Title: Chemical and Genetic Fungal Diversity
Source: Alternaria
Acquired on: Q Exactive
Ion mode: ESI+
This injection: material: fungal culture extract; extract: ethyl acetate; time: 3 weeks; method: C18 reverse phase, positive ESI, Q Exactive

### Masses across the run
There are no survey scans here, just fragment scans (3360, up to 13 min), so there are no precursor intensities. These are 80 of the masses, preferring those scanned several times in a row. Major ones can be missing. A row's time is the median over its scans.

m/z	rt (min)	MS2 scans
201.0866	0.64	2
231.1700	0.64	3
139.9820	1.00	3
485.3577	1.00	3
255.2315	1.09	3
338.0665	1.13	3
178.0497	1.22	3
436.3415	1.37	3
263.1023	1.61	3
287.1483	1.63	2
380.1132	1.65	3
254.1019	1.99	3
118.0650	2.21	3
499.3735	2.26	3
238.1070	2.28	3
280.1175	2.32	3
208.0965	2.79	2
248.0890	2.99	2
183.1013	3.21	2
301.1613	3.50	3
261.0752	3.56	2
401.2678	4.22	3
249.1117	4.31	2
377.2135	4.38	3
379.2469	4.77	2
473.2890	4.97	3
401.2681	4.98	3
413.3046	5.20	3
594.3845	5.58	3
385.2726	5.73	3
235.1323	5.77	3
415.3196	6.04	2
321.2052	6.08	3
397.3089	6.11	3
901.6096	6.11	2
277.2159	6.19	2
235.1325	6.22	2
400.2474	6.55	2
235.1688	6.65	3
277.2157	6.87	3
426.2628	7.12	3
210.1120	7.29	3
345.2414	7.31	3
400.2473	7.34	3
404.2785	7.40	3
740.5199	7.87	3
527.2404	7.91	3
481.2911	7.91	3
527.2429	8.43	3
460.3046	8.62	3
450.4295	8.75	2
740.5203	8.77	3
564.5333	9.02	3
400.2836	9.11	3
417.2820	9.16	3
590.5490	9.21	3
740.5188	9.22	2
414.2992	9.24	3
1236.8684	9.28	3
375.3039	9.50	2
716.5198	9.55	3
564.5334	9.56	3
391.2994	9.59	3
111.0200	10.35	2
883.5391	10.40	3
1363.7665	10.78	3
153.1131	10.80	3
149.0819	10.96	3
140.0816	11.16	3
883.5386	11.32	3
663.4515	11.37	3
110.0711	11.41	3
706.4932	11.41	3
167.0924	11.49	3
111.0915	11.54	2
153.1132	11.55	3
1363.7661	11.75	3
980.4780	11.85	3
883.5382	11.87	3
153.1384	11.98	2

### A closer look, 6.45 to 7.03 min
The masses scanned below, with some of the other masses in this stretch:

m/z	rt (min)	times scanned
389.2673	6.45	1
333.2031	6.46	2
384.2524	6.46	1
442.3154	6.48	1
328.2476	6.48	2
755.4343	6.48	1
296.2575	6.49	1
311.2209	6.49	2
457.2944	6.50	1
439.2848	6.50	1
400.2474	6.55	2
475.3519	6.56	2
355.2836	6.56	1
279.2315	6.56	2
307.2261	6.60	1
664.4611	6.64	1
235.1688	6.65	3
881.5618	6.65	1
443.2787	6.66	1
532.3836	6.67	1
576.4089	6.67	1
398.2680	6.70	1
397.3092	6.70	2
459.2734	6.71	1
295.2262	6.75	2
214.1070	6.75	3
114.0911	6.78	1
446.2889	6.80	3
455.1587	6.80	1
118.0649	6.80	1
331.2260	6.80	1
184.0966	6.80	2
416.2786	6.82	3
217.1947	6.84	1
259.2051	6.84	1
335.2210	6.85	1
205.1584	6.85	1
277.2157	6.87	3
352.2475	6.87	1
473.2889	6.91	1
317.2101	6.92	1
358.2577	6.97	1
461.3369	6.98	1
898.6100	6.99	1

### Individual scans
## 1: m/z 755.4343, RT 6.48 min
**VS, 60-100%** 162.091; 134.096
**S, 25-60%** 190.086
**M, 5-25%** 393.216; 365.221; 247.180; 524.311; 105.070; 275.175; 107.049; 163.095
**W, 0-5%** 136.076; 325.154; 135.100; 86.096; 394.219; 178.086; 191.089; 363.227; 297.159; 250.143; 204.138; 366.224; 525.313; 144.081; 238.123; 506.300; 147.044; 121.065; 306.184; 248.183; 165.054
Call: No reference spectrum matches. No confident formula. Fragments with one fitting formula: 134.096 C9H12N+, 107.049 C7H7O+, 105.070 C8H9+.

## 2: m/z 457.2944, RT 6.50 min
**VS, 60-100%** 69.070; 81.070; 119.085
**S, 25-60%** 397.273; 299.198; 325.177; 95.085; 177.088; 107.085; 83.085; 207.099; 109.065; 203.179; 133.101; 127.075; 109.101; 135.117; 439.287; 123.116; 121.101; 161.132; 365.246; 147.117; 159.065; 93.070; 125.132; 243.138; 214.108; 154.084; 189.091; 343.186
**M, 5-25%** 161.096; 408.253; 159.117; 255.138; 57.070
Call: Ion formula C28H41O5+; adduct and structure open. A better scan would help confirm this. Estimated probability 0.94.
Fragment ions:
- 57.070 C4H9+
- 69.070 C5H9+
- 81.070 C6H9+
- 83.085 C6H11+
- 93.070 C7H9+
- 95.085 C7H11+
- 107.085 C8H11+
- 109.065 C7H9O+
- 109.101 C8H13+
- 119.085 C9H11+
- 121.101 C9H13+
- 123.116 C9H15+
- 125.132 C9H17+
- 127.075 C7H11O2+
- 133.101 C10H13+
- 135.117 C10H15+
- 147.117 C11H15+
- 159.065 C7H11O4+
- 159.117 C12H15+
- 161.096 C11H13O+
- 161.132 C12H17+
- 189.091 C12H13O2+
- 203.179 C15H23+
- 243.138 C16H19O2+
- 255.138 C17H19O2+
- 365.246 C25H33O2+ loss of C3H8O3
- 397.273 C26H37O3+ loss of C2H4O2

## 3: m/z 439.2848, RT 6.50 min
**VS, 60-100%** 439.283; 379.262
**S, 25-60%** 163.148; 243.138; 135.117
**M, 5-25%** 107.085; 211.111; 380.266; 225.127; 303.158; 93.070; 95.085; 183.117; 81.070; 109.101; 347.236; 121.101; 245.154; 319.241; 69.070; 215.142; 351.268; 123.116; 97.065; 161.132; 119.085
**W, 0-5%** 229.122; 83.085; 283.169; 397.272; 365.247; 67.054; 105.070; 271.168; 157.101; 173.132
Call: Ion formula probably C28H39O4+. A better scan would help confirm this. Estimated probability 0.83.
Fragment ions:
- 67.054 C5H7+
- 69.070 C5H9+
- 81.070 C6H9+
- 83.085 C6H11+
- 93.070 C7H9+
- 95.085 C7H11+
- 97.065 C6H9O+
- 105.070 C8H9+
- 107.085 C8H11+
- 109.101 C8H13+
- 119.085 C9H11+
- 121.101 C9H13+
- 123.116 C9H15+
- 135.117 C10H15+
- 157.101 C12H13+
- 161.132 C12H17+
- 163.148 C12H19+
- 173.132 C13H17+
- 183.117 C14H15+
- 211.111 C15H15O+
- 215.142 C15H19O+
- 225.127 C16H17O+
- 229.122 C15H17O2+
- 243.138 C16H19O2+
- 245.154 C16H21O2+
- 271.168 C18H23O2+
- 283.169 C19H23O2+
- 303.158 C18H23O4+
- 319.241 C24H31+
- 347.236 C25H31O+ loss of C3H8O3
- 351.268 C25H35O+ loss of C3H4O3
- 365.247 C25H33O2+ loss of C3H6O2
- 379.262 C26H35O2+ loss of C2H4O2
- 397.272 C26H37O3+ loss of C2H2O
- 439.283 C28H39O4+ (precursor)

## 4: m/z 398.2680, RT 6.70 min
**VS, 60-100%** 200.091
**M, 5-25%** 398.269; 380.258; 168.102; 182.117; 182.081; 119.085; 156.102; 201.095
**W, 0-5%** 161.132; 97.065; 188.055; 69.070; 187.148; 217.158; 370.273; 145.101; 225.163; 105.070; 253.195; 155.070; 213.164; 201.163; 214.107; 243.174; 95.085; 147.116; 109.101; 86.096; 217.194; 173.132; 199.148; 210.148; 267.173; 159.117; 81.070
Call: Ion formula probably C25H36NO3+. Much of the strong signal is not assigned to this ion.

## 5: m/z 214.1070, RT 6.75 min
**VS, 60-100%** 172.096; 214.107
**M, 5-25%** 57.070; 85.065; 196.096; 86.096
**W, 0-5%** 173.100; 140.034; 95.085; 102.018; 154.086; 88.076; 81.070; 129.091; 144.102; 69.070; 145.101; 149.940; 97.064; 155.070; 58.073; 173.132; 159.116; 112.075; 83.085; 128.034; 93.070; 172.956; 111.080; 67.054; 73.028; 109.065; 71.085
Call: Ion formula C10H16NO4+; adduct and structure open. Estimated probability 1.00.
Fragment ions:
- 57.070 C4H9+
- 85.065 C5H9O+
- 86.096 C5H12N+
- 172.096 C8H14NO3+ loss of C2H2O
- 196.096 C10H14NO3+ loss of H2O
- 214.107 C10H16NO4+ (precursor)

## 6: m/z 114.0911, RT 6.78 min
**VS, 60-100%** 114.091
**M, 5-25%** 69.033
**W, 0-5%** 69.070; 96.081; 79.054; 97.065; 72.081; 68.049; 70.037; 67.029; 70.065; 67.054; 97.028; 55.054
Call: Ion formula C6H12NO+; adduct and structure open. Estimated probability 1.00.
Fragment ions:
- 55.054 C4H7+ loss of C2H5NO
- 67.054 C5H7+ loss of CH5NO
- 68.049 C4H6N+ loss of C2H6O
- 69.033 C4H5O+ loss of C2H7N
- 69.070 C5H9+ loss of CH3NO
- 70.065 C4H8N+ loss of C2H4O
- 72.081 C4H10N+ loss of C2H2O
- 79.054 C6H7+ loss of H2O + NH3
- 96.081 C6H10N+ loss of H2O
- 97.065 C6H9O+ loss of NH3
- 114.091 C6H12NO+ (precursor)

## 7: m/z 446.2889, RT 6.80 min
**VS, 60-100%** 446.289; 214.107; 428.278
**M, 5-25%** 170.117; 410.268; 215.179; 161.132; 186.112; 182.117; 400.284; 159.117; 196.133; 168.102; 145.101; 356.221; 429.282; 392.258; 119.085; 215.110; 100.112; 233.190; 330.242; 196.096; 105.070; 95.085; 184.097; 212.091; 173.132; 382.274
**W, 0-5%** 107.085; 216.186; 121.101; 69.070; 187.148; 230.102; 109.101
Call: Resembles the [M+H]+ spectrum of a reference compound (CCC(C)c1c(O)c(C(=O)C2C3C(C)CC(C)CC3C=CC2C2(C)OC2C)c(O)n1C, m/z 430.2952); the precursor differs by +O. Likely C26H39NO5, observed as [M+H]+. The link is tentative.
Fragment ions:
- 69.070 C5H9+
- 95.085 C7H11+
- 100.112 C6H14N+
- 105.070 C8H9+
- 107.085 C8H11+
- 109.101 C8H13+
- 119.085 C9H11+
- 121.101 C9H13+
- 145.101 C11H13+
- 159.117 C12H15+
- 161.132 C12H17+
- 168.102 C9H14NO2+
- 170.117 C9H16NO2+
- 182.117 C10H16NO2+
- 184.097 C9H14NO3+
- 186.112 C9H16NO3+
- 196.096 C10H14NO3+
- 196.133 C11H18NO2+
- 212.091 C10H14NO4+
- 214.107 C10H16NO4+
- 215.179 C16H23+
- 230.102 C10H16NO5+
- 233.190 C16H25O+
- 356.221 C22H30NO3+ loss of C4H10O2
- 400.284 C25H38NO3+ loss of CH2O2
- 410.268 C26H36NO3+ loss of 2 H2O
- 428.278 C26H38NO4+ loss of H2O
- 446.289 C26H40NO5+ (precursor)

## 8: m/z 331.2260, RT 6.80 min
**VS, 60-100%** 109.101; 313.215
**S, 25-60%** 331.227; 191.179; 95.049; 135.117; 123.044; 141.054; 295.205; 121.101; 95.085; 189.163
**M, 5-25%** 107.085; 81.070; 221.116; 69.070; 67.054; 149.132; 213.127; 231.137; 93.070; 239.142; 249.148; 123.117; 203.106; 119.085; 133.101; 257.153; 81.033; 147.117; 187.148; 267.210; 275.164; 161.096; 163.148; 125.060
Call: Ion C21H31O3+, likely [M+H]+ of C21H30O3; structure open. Estimated probability 0.89. Class: Prenol lipids.
Fragment ions:
- 67.054 C5H7+
- 69.070 C5H9+
- 81.033 C5H5O+
- 81.070 C6H9+
- 93.070 C7H9+
- 95.049 C6H7O+
- 95.085 C7H11+
- 107.085 C8H11+
- 109.101 C8H13+
- 119.085 C9H11+
- 121.101 C9H13+
- 123.044 C7H7O2+
- 123.117 C9H15+
- 125.060 C7H9O2+
- 133.101 C10H13+
- 135.117 C10H15+
- 141.054 C7H9O3+
- 147.117 C11H15+
- 149.132 C11H17+
- 161.096 C11H13O+
- 163.148 C12H19+
- 187.148 C14H19+
- 189.163 C14H21+
- 191.179 C14H23+
- 203.106 C13H15O2+
- 213.127 C15H17O+
- 221.116 C13H17O3+
- 231.137 C15H19O2+
- 249.148 C15H21O3+ loss of C6H10
- 257.153 C17H21O2+ loss of C4H10O
- 267.210 C20H27+ loss of CH2O2 + H2O
- 275.164 C17H23O3+ loss of C4H8
- 295.205 C21H27O+ loss of 2 H2O
- 313.215 C21H29O2+ loss of H2O
- 331.227 C21H31O3+ (precursor)

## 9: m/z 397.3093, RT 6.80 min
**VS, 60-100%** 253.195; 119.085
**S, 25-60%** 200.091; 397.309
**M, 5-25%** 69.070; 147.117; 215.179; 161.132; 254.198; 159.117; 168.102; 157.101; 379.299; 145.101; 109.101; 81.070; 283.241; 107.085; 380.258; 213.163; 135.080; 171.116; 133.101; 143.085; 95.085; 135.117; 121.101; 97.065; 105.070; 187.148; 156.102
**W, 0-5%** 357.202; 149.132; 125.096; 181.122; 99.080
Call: Ion formula C27H41O2+; adduct and structure open. Estimated probability 0.99.
Fragment ions:
- 69.070 C5H9+
- 81.070 C6H9+
- 95.085 C7H11+
- 97.065 C6H9O+
- 99.080 C6H11O+
- 105.070 C8H9+
- 107.085 C8H11+
- 109.101 C8H13+
- 119.085 C9H11+
- 121.101 C9H13+
- 125.096 C8H13O+
- 133.101 C10H13+
- 135.080 C9H11O+
- 135.117 C10H15+
- 143.085 C11H11+
- 145.101 C11H13+
- 147.117 C11H15+
- 149.132 C11H17+
- 157.101 C12H13+
- 159.117 C12H15+
- 161.132 C12H17+
- 171.116 C13H15+
- 181.122 C11H17O2+
- 187.148 C14H19+
- 213.163 C16H21+
- 215.179 C16H23+
- 253.195 C19H25+
- 283.241 C21H31+
- 379.299 C27H39O+ loss of H2O
- 397.309 C27H41O2+ (precursor)
Structure candidates, most likely first:
- diosgenin, CC1CCC2(OC1)OC1CC3C4CC=C5CC(O)CCC5(C)C4CCC3(C)C1C2C as [M+H-H2O]+: 24%
- Spirosta-3,5-diene, CC1CCC2(OC1)OC1CC3C4CC=C5C=CCCC5(C)C4CCC3(C)C1C2C as [M+H]+: 7%
- C=C1C2CC3C(CCC4CC(O)CCC43C)C2CC2OC3(CCC(C)CO3)C(C)C12 as [M+H-H2O]+: 4%
- Chlorogenin, CC1CCC2(OC1)OC1CC3C4CC(O)C5CC(O)CCC5(C)C4CCC3(C)C1C2C as [M+H-2H2O]+: 4%
- other: 61%

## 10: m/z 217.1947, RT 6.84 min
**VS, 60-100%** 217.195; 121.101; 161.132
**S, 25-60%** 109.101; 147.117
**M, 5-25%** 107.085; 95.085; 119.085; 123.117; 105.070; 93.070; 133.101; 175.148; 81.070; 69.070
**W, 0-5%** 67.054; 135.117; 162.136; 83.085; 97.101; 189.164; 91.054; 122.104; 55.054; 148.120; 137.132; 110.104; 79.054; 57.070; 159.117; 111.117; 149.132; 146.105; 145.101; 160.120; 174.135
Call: Ion formula C16H25+; adduct and structure open. Estimated probability 1.00.
Fragment ions:
- 67.054 C5H7+
- 69.070 C5H9+
- 81.070 C6H9+
- 83.085 C6H11+
- 91.054 C7H7+
- 93.070 C7H9+
- 95.085 C7H11+
- 97.101 C7H13+
- 105.070 C8H9+
- 107.085 C8H11+
- 109.101 C8H13+
- 119.085 C9H11+ loss of C7H14
- 121.101 C9H13+ loss of C7H12
- 123.117 C9H15+ loss of C7H10
- 133.101 C10H13+ loss of C6H12
- 135.117 C10H15+ loss of C6H10
- 147.117 C11H15+ loss of C5H10
- 161.132 C12H17+ loss of C4H8
- 175.148 C13H19+ loss of C3H6
- 189.164 C14H21+ loss of C2H4
- 217.195 C16H25+ (precursor)

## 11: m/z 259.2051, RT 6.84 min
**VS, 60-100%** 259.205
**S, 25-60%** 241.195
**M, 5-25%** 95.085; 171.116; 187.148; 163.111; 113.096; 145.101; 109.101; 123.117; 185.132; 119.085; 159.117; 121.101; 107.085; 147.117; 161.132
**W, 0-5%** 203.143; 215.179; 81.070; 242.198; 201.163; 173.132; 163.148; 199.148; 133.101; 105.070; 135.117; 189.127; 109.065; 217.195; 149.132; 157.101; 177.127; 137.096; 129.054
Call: Ion formula C18H27O+; adduct and structure open. Estimated probability 1.00.
Fragment ions:
- 81.070 C6H9+
- 95.085 C7H11+
- 105.070 C8H9+
- 107.085 C8H11+
- 109.065 C7H9O+
- 109.101 C8H13+
- 113.096 C7H13O+
- 119.085 C9H11+
- 121.101 C9H13+
- 123.117 C9H15+
- 133.101 C10H13+
- 135.117 C10H15+
- 137.096 C9H13O+
- 145.101 C11H13+
- 147.117 C11H15+
- 149.132 C11H17+
- 157.101 C12H13+
- 159.117 C12H15+
- 161.132 C12H17+ loss of C6H10O
- 163.111 C11H15O+ loss of C7H12
- 163.148 C12H19+ loss of C6H8O
- 171.116 C13H15+ loss of C5H12O
- 173.132 C13H17+ loss of C5H10O
- 177.127 C12H17O+ loss of C6H10
- 185.132 C14H17+ loss of C4H10O
- 187.148 C14H19+ loss of C4H8O
- 189.127 C13H17O+ loss of C5H10
- 199.148 C15H19+ loss of C3H8O
- 201.163 C15H21+ loss of C3H6O
- 203.143 C14H19O+ loss of C4H8
- 215.179 C16H23+ loss of C2H4O
- 217.195 C16H25+ loss of C2H2O
- 241.195 C18H25+ loss of H2O
- 259.205 C18H27O+ (precursor)

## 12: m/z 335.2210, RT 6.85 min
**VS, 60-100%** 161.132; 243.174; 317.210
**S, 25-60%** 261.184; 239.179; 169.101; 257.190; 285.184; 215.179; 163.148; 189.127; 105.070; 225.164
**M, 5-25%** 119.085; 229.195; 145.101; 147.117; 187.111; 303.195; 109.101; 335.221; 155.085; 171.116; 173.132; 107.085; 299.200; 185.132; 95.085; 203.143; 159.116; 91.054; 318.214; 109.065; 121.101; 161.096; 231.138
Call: Ion formula C20H31O4+; adduct and structure open. Estimated probability 1.00.
Fragment ions:
- 91.054 C7H7+
- 95.085 C7H11+
- 105.070 C8H9+
- 107.085 C8H11+
- 109.065 C7H9O+
- 109.101 C8H13+
- 119.085 C9H11+
- 121.101 C9H13+
- 145.101 C11H13+
- 147.117 C11H15+
- 155.085 C12H11+
- 159.116 C12H15+
- 161.096 C11H13O+
- 161.132 C12H17+
- 163.148 C12H19+
- 169.101 C13H13+
- 171.116 C13H15+
- 173.132 C13H17+
- 185.132 C14H17+
- 187.111 C13H15O+
- 189.127 C13H17O+
- 203.143 C14H19O+
- 215.179 C16H23+
- 225.164 C17H21+
- 229.195 C17H25+
- 231.138 C15H19O2+
- 239.179 C18H23+
- 243.174 C17H23O+ loss of C3H8O3
- 257.190 C18H25O+ loss of C2H6O3
- 261.184 C17H25O2+ loss of C3H6O2
- 285.184 C19H25O2+
- 299.200 C20H27O2+ loss of 2 H2O
- 303.195 C19H27O3+ loss of CH4O
- 317.210 C20H29O3+ loss of H2O
- 335.221 C20H31O4+ (precursor)

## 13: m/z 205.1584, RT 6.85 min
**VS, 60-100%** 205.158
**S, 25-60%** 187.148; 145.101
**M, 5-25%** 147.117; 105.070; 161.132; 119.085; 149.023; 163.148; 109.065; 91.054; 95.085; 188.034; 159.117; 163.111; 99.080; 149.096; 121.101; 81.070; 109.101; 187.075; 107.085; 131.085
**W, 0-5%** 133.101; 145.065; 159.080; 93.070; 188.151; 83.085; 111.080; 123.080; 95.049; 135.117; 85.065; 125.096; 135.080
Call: Ion formula C14H21O+; adduct and structure open. Estimated probability 1.00.
Fragment ions:
- 81.070 C6H9+
- 83.085 C6H11+
- 85.065 C5H9O+
- 91.054 C7H7+
- 93.070 C7H9+
- 95.049 C6H7O+
- 95.085 C7H11+
- 99.080 C6H11O+
- 105.070 C8H9+
- 107.085 C8H11+ loss of C6H10O
- 109.065 C7H9O+ loss of C7H12
- 109.101 C8H13+ loss of C6H8O
- 111.080 C7H11O+ loss of C7H10
- 119.085 C9H11+ loss of C5H10O
- 121.101 C9H13+ loss of C5H8O
- 123.080 C8H11O+ loss of C6H10
- 125.096 C8H13O+ loss of C6H8
- 131.085 C10H11+ loss of C4H10O
- 133.101 C10H13+ loss of C4H8O
- 135.080 C9H11O+ loss of C5H10
- 135.117 C10H15+ loss of C4H6O
- 145.101 C11H13+ loss of C3H8O
- 147.117 C11H15+ loss of C3H6O
- 149.096 C10H13O+ loss of C4H8
- 159.117 C12H15+ loss of C2H6O
- 161.132 C12H17+ loss of C2H4O
- 163.111 C11H15O+ loss of C3H6
- 163.148 C12H19+ loss of C2H2O
- 187.148 C14H19+ loss of H2O
- 205.158 C14H21O+ (precursor)

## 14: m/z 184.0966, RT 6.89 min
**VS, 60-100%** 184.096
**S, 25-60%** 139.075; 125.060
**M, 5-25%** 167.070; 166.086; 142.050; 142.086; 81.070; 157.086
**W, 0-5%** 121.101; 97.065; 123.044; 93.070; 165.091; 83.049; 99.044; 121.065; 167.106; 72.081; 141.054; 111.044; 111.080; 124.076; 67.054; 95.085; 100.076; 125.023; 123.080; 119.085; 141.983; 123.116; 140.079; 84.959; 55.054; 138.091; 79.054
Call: Ion C9H14NO3+, likely [M+H]+ of C9H13NO3; structure open. Estimated probability 0.93.
Fragment ions:
- 55.054 C4H7+
- 67.054 C5H7+
- 72.081 C4H10N+
- 79.054 C6H7+
- 81.070 C6H9+
- 83.049 C5H7O+
- 93.070 C7H9+ loss of C2H5NO3
- 95.085 C7H11+ loss of C2H3NO3
- 97.065 C6H9O+ loss of C3H5NO2
- 99.044 C5H7O2+ loss of C4H7NO
- 100.076 C5H10NO+ loss of C4H4O2
- 111.044 C6H7O2+ loss of C3H7NO
- 111.080 C7H11O+ loss of C2H3NO2
- 121.065 C8H9O+ loss of CH5NO2
- 123.044 C7H7O2+ loss of C2H7NO
- 123.080 C8H11O+ loss of CH3NO2
- 124.076 C7H10NO+ loss of C2H4O2
- 125.023 C6H5O3+ loss of C3H9N
- 125.060 C7H9O2+ loss of C2H5NO
- 138.091 C8H12NO+ loss of CH2O2
- 139.075 C8H11O2+ loss of CH3NO
- 141.054 C7H9O3+ loss of C2H5N
- 142.050 C6H8NO3+ loss of C3H6
- 142.086 C7H12NO2+ loss of C2H2O
- 157.086 C8H13O3+ loss of HCN
- 166.086 C9H12NO2+ loss of H2O
- 167.070 C9H11O3+ loss of NH3
- 184.096 C9H14NO3+ (precursor)
Structure candidates for C9H13NO3 [M+H]+, most likely first:
- 3-Aipta, CC(=O)C1=C(O)C(C(C)C)NC1=O: 20%
- other: 80%

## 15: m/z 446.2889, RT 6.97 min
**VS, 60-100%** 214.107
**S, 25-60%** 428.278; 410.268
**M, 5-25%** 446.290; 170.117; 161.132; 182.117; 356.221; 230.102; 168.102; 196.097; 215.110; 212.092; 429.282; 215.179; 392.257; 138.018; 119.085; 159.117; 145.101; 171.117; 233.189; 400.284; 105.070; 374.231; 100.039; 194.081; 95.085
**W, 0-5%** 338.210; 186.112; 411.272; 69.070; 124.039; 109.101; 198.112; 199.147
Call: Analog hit: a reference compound | CCC(C)c1c(O)c(C(=O)C2C3C(C)CC(C)CC3C=CC2C2(C)OC2C)c(O)n1C | [M+H]+ | delta +15.9949 | +O. So [M+H]+ of C26H39NO5. Likely change: an extra oxygen (hydroxylated or oxidized form). The formula is firmer than the structure.
Fragment ions:
- 69.070 C5H9+
- 95.085 C7H11+
- 105.070 C8H9+
- 109.101 C8H13+
- 119.085 C9H11+
- 145.101 C11H13+
- 159.117 C12H15+
- 161.132 C12H17+
- 168.102 C9H14NO2+
- 170.117 C9H16NO2+
- 171.117 C13H15+
- 182.117 C10H16NO2+
- 186.112 C9H16NO3+
- 196.097 C10H14NO3+
- 198.112 C10H16NO3+
- 212.092 C10H14NO4+
- 214.107 C10H16NO4+
- 215.179 C16H23+
- 230.102 C10H16NO5+
- 233.189 C16H25O+
- 356.221 C22H30NO3+ loss of C4H10O2
- 374.231 C22H32NO4+ loss of C4H8O
- 400.284 C25H38NO3+ loss of CH2O2
- 410.268 C26H36NO3+ loss of 2 H2O
- 428.278 C26H38NO4+ loss of H2O
- 446.290 C26H40NO5+ (precursor)

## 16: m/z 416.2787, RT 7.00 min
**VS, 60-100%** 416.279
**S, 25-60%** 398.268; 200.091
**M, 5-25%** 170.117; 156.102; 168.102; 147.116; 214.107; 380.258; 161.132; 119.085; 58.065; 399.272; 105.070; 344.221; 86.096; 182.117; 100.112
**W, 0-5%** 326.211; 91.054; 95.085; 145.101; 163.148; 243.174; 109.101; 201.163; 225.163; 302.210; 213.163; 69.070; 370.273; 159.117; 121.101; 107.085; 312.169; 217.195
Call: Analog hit: a known compound | CCC(C)c1c(O)c(C(=O)C2C3C(C)CC(C)CC3C=CC2C2(C)OC2C)c(O)n1C | [M+H]+ | delta -14.0157 | -CH2. Formula C25H37NO4, [M+H]+. Likely change: one CH2 fewer (demethylated form or lower homolog). The formula is firmer than the structure.
Fragment ions:
- 69.070 C5H9+
- 86.096 C5H12N+
- 91.054 C7H7+
- 95.085 C7H11+
- 100.112 C6H14N+
- 105.070 C8H9+
- 107.085 C8H11+
- 109.101 C8H13+
- 119.085 C9H11+
- 121.101 C9H13+
- 145.101 C11H13+
- 147.116 C11H15+
- 156.102 C8H14NO2+
- 159.117 C12H15+
- 161.132 C12H17+
- 163.148 C12H19+
- 168.102 C9H14NO2+
- 170.117 C9H16NO2+
- 182.117 C10H16NO2+
- 200.091 C9H14NO4+
- 201.163 C15H21+
- 213.163 C16H21+
- 214.107 C10H16NO4+
- 217.195 C16H25+
- 225.163 C17H21+
- 243.174 C17H23O+
- 302.210 C19H28NO2+
- 326.211 C21H28NO2+ loss of C4H10O2
- 344.221 C21H30NO3+ loss of C4H8O
- 370.273 C24H36NO2+ loss of CH2O2
- 380.258 C25H34NO2+ loss of 2 H2O
- 398.268 C25H36NO3+ loss of H2O
- 416.279 C25H38NO4+ (precursor)

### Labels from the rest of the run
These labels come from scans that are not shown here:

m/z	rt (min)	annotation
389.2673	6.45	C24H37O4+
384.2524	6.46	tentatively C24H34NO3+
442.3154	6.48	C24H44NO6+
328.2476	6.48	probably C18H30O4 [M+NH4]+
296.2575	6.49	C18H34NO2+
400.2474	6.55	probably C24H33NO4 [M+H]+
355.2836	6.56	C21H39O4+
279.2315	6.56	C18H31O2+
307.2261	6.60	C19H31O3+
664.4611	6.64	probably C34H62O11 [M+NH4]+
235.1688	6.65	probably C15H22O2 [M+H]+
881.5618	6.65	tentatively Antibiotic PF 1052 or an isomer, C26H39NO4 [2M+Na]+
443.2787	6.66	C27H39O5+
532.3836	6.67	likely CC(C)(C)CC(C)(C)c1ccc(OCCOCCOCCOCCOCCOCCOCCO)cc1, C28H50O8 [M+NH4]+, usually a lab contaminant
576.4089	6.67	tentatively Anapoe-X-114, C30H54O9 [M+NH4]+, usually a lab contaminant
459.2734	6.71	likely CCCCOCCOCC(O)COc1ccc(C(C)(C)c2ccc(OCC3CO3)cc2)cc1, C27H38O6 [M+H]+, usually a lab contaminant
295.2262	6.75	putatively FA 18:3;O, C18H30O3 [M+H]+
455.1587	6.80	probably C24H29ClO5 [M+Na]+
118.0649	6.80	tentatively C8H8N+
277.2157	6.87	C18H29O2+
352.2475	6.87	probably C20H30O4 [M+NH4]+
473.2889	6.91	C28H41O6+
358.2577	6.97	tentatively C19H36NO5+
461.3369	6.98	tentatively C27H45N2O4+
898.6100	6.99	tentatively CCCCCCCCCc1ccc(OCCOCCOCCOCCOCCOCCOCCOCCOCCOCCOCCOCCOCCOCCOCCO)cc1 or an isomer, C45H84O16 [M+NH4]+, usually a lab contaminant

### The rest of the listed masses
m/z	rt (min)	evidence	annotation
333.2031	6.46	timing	probably [M+Na]+ of the molecule that gives 328.2476 (C18H30O4)
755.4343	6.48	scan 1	not assigned
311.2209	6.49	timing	probably [M+H]+ of the molecule that gives 328.2476 (C18H30O4)
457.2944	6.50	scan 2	probably C28H41O5+
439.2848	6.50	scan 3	tentatively C28H39O4+
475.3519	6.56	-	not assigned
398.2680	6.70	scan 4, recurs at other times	tentatively C25H36NO3+ (the spectrum may be mixed) (perhaps background, or a peak's tail)
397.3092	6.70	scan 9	C27H41O2+
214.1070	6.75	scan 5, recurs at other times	C10H16NO4+ (perhaps background, or a peak's tail)
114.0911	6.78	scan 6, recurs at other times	C6H12NO+ (perhaps background, or a peak's tail)
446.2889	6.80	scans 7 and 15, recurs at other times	probably C26H39NO5 [M+H]+ (perhaps background, or a peak's tail)
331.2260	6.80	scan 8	probably C21H30O3 [M+H]+
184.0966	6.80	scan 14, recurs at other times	probably C9H13NO3 [M+H]+ (perhaps background, or a peak's tail)
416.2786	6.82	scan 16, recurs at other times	probably C25H37NO4 [M+H]+ (perhaps background, or a peak's tail)
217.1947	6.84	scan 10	C16H25+
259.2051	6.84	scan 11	C18H27O+
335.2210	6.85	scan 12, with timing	probably [M+H]+ of the molecule that gives 352.2475 (C20H30O4)
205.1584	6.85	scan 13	C14H21O+
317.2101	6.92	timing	probably [M+H-H2O]+ of the molecule that gives 352.2475 (C20H30O4)

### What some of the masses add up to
- At 6.48 min, 3 masses probably come from one molecule, C18H30O4: 328.2476 [M+NH4]+, 311.2209 [M+H]+ and 333.2031 [M+Na]+.
- At 6.87 min, 3 masses probably come from one molecule, C20H30O4: 352.2475 [M+NH4]+, 335.2210 [M+H]+ and 317.2101 [M+H-H2O]+.